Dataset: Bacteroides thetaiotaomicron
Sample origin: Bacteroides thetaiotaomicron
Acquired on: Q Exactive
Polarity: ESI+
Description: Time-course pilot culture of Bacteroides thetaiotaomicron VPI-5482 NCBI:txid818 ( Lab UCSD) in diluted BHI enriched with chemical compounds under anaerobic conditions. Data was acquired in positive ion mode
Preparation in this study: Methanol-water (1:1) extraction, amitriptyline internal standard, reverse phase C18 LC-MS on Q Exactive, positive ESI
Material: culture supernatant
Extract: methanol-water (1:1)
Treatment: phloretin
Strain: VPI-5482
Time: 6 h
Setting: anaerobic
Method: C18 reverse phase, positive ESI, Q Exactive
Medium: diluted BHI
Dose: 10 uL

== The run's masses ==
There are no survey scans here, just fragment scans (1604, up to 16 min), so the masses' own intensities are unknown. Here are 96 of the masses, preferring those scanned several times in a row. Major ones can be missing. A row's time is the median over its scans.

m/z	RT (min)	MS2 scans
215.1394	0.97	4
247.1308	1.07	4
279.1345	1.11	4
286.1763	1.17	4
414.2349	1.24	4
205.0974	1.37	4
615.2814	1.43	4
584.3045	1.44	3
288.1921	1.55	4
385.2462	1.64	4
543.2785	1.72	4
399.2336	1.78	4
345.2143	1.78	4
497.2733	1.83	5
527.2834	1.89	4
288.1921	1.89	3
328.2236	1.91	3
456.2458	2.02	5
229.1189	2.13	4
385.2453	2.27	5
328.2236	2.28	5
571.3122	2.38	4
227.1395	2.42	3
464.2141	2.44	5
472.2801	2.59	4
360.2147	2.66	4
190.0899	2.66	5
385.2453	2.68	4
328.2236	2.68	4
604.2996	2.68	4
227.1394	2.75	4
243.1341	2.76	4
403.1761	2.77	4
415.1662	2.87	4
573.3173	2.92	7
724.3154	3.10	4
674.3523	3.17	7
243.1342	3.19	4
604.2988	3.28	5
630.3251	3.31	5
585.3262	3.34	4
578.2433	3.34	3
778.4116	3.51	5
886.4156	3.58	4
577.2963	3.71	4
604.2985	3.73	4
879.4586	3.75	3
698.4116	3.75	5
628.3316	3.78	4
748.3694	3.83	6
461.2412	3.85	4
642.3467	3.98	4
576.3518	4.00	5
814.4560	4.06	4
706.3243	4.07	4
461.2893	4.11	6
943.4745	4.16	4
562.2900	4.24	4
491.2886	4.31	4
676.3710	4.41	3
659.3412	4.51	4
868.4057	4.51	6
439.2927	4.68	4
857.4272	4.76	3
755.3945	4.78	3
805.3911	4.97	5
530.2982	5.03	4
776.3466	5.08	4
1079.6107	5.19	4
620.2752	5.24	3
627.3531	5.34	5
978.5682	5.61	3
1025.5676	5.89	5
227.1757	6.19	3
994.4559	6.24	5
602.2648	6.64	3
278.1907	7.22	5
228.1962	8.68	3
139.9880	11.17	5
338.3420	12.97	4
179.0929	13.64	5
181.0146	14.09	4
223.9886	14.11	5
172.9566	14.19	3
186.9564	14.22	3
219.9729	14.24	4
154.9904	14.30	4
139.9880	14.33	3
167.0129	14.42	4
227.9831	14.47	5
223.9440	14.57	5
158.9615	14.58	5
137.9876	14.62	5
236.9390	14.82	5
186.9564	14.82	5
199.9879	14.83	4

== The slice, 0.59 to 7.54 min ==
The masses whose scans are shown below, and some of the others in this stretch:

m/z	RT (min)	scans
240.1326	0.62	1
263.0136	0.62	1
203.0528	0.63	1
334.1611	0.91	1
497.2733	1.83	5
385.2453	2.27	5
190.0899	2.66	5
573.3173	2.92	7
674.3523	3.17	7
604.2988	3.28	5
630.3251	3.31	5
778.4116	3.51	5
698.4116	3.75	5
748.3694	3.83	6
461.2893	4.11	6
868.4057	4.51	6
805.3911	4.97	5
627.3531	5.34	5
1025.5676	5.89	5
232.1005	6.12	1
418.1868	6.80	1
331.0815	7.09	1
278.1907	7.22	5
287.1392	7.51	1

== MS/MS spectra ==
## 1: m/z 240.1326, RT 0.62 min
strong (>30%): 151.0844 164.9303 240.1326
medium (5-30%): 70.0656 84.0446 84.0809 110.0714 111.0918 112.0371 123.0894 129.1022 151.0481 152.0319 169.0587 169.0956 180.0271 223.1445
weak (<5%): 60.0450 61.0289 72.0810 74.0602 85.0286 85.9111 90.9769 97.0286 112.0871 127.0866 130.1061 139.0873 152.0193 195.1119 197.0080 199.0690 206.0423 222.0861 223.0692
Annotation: Ion formula probably C9H19N3NaO3+. The call may need more than this one scan.
Assigned peaks:
- 60.0450 = C2H6NO+ (C7H13N2NaO2 lost)
- 61.0289 = C2H5O2+ (C7H14N3NaO lost)
- 70.0656 = C4H8N+ (C5H11N2NaO3 lost)
- 72.0810 = C4H10N+ (C5H9N2NaO3 lost)
- 74.0602 = C3H8NO+ (C6H11N2NaO2 lost)
- 84.0446 = C4H6NO+ (C5H13N2NaO2 lost)
- 84.0809 = C5H10N+ (C4H9N2NaO3 lost)
- 85.0286 = C4H5O2+ (C5H14N3NaO lost)
- 97.0286 = C5H5O2+
- 110.0714 = C5H8N3+
- 111.0918 = C6H11N2+ (C3H8NNaO3 lost)
- 112.0371 = C3H7NNaO2+ (C6H12N2O lost)
- 112.0871 = C5H10N3+ (C4H9NaO3 lost)
- 123.0894 = C5H12N2Na+ (C4H7NO3 lost)
- 127.0866 = C6H11N2O+ (C3H8NNaO2 lost)
- 129.1022 = C6H13N2O+ (C3H6NNaO2 lost)
- 139.0873 = C7H11N2O+
- 151.0481 = C5H8N2NaO2+ (C4H11NO lost)
- 151.0844 = C6H12N2NaO+ (C3H7NO2 lost)
- 152.0319 = C5H7NNaO3+ (C4H12N2 lost)
- 169.0587 = C5H10N2NaO3+ (C4H9N lost)
- 169.0956 = C6H14N2NaO2+ (C3H5NO lost)
- 240.1326 = precursor
Ranked candidates for C9H19N3O3 [M+Na]+:
- Ala-Lys, CC(N)C(=O)NC(CCCCN)C(=O)O, p=0.16
- lysyl-alanine, CC(NC(=O)C(N)CCCCN)C(=O)O, p=0.05
- other, p=0.79

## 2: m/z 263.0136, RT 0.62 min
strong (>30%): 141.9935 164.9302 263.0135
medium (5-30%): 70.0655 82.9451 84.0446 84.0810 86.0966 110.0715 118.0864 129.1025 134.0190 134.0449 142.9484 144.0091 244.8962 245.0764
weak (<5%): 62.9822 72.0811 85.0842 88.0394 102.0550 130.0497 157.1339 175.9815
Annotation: The ion is C6H12N2NaO4S2+.

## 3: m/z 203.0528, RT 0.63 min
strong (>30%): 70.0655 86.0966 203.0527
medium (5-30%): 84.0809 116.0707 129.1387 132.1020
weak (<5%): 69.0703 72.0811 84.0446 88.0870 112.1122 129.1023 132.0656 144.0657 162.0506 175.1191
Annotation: Not annotated.

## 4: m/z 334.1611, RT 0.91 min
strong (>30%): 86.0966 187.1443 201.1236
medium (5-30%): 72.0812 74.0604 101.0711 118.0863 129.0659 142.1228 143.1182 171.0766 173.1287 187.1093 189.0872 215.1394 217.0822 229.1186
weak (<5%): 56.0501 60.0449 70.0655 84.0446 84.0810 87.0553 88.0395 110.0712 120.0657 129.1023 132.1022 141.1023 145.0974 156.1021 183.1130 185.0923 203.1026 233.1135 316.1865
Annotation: C13H24N3O7+; most likely C13H23N3O7 as [M+H]+. No structure assigned.
Assigned peaks:
- 70.0655 = C4H8N+
- 72.0812 = C4H10N+
- 74.0604 = C3H8NO+
- 84.0446 = C4H6NO+
- 84.0810 = C5H10N+
- 86.0966 = C5H12N+
- 101.0711 = C4H9N2O+
- 118.0863 = C5H12NO2+
- 120.0657 = C4H10NO3+
- 129.0659 = C5H9N2O2+
- 142.1228 = C8H16NO+ (C5H8N2O6 lost)
- 143.1182 = C7H15N2O+ (C6H9NO6 lost)
- 171.0766 = C7H11N2O3+ (C6H13NO4 lost)
- 173.1287 = C8H17N2O2+ (C5H7NO5 lost)
- 187.1443 = C9H19N2O2+ (C4H5NO5 lost)
- 189.0872 = C7H13N2O4+ (C6H11NO3 lost)
- 201.1236 = C9H17N2O3+ (C4H7NO4 lost)
- 215.1394 = C10H19N2O3+ (C3H5NO4 lost)
- 217.0822 = C8H13N2O5+ (C5H11NO2 lost)
- 229.1186 = C10H17N2O4+ (C3H7NO3 lost)

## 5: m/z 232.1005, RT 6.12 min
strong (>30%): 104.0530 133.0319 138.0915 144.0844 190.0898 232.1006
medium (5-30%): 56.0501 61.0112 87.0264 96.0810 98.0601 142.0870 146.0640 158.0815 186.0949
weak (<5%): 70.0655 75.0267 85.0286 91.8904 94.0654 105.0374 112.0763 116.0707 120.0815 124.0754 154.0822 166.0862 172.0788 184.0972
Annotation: C10H18NO3S+; most likely C10H17NO3S as [M+H]+. No structure assigned. Likely class: Carboxylic acids and derivatives.
Assigned peaks:
- 56.0501 = C3H6N+ (C7H12O3S lost)
- 61.0112 = C2H5S+ (C8H13NO3 lost)
- 70.0655 = C4H8N+ (C6H10O3S lost)
- 75.0267 = C3H7S+ (C7H11NO3 lost)
- 87.0264 = C4H7S+ (C6H11NO3 lost)
- 94.0654 = C6H8N+ (C4H10O3S lost)
- 96.0810 = C6H10N+ (C4H8O3S lost)
- 98.0601 = C5H8NO+ (C5H10O2S lost)
- 104.0530 = C4H10NS+ (C6H8O3 lost)
- 112.0763 = C6H10NO+ (C4H8O2S lost)
- 116.0707 = C5H10NO2+ (C5H8OS lost)
- 120.0815 = C8H10N+
- 124.0754 = C7H10NO+ (C3H8O2S lost)
- 133.0319 = C5H9O2S+ (C5H9NO lost)
- 138.0915 = C8H12NO+ (C2H6O2S lost)
- 142.0870 = C7H12NO2+ (C3H6OS lost)
- 144.0844 = C7H14NS+ (C3H4O3 lost)
- 146.0640 = C6H12NOS+ (C4H6O2 lost)
- 158.0815 = C7H12NO3+ (C3H6S lost)
- 166.0862 = C9H12NO2+
- 184.0972 = C9H14NO3+ (CH4S lost)
- 186.0949 = C9H16NOS+ (CH2O2 lost)
- 190.0898 = C8H16NO2S+ (C2H2O lost)
- 232.1006 = precursor
Ranked candidates for C10H17NO3S [M+H]+:
- CSCCC(NC(C)=CC(C)=O)C(=O)O (in silico), p=0.19
- other, p=0.81

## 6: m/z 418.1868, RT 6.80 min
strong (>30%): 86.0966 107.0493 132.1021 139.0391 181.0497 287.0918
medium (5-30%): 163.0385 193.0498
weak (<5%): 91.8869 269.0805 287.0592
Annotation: The ion is C22H28NO7+.
Assigned peaks:
- 86.0966 = C5H12N+
- 107.0493 = C7H7O+
- 132.1021 = C6H14NO2+
- 139.0391 = C7H7O3+
- 163.0385 = C9H7O3+
- 181.0497 = C9H9O4+
- 193.0498 = C10H9O4+
- 287.0918 = C16H15O5+ (C6H13NO2 lost)

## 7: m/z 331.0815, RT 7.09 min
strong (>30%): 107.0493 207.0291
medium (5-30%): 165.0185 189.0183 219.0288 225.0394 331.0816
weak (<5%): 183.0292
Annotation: The ion is C17H15O7+.
Assigned peaks:
- 107.0493 = C7H7O+
- 165.0185 = C8H5O4+ (C9H10O3 lost)
- 207.0291 = C10H7O5+ (C7H8O2 lost)
- 219.0288 = C11H7O5+ (C6H8O2 lost)
- 225.0394 = C10H9O6+ (C7H6O lost)
- 331.0816 = precursor

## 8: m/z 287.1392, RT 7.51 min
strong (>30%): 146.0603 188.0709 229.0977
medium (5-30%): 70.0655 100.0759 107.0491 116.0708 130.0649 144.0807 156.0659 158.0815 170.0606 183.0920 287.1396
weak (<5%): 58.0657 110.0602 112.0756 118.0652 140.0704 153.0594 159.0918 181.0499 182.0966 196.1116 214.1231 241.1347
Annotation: The ion is C16H19N2O3+.
Assigned peaks:
- 70.0655 = C4H8N+
- 100.0759 = C5H10NO+ (C11H9NO2 lost)
- 107.0491 = C7H7O+ (C9H12N2O2 lost)
- 110.0602 = C6H8NO+ (C10H11NO2 lost)
- 116.0708 = C5H10NO2+ (C11H9NO lost)
- 118.0652 = C8H8N+ (C8H11NO3 lost)
- 130.0649 = C9H8N+ (C7H11NO3 lost)
- 144.0807 = C10H10N+ (C6H9NO3 lost)
- 146.0603 = C9H8NO+ (C7H11NO2 lost)
- 156.0659 = C7H10NO3+ (C9H9N lost)
- 158.0815 = C7H12NO3+ (C9H7N lost)
- 170.0606 = C11H8NO+ (C5H11NO2 lost)
- 183.0920 = C12H11N2+ (C4H8O3 lost)
- 188.0709 = C11H10NO2+ (C5H9NO lost)
- 229.0977 = C13H13N2O2+ (C3H6O lost)
- 287.1396 = precursor

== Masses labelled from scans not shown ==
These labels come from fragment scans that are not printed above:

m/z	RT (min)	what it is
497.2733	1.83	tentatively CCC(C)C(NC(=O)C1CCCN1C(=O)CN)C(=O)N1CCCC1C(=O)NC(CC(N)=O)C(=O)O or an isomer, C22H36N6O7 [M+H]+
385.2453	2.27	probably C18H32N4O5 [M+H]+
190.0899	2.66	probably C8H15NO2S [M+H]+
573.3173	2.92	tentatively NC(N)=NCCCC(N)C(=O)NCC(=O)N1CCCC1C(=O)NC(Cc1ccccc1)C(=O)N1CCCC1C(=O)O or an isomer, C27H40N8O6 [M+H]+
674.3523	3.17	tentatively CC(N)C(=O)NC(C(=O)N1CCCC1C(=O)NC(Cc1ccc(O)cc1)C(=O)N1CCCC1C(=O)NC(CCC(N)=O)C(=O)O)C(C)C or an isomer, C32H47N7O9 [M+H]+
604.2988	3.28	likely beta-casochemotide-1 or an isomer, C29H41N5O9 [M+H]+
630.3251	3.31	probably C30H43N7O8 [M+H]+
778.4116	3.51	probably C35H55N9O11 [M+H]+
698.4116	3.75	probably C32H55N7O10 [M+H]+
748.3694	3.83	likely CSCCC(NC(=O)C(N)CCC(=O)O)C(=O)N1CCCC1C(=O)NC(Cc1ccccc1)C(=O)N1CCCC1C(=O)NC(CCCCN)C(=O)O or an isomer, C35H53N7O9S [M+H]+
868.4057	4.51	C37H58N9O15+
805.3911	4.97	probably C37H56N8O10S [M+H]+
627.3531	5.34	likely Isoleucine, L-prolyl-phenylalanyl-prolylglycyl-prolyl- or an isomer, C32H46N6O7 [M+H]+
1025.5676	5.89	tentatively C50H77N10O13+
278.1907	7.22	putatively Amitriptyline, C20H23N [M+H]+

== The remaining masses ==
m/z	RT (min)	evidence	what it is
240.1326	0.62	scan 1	tentatively C9H19N3NaO3+
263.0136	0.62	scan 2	probably C6H12N2NaO4S2+
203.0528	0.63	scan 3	not assigned
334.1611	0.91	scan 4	probably C13H23N3O7 [M+H]+
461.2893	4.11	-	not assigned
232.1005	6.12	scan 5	probably C10H17NO3S [M+H]+
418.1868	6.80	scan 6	C22H28NO7+
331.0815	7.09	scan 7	C17H15O7+
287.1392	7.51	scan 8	C16H19N2O3+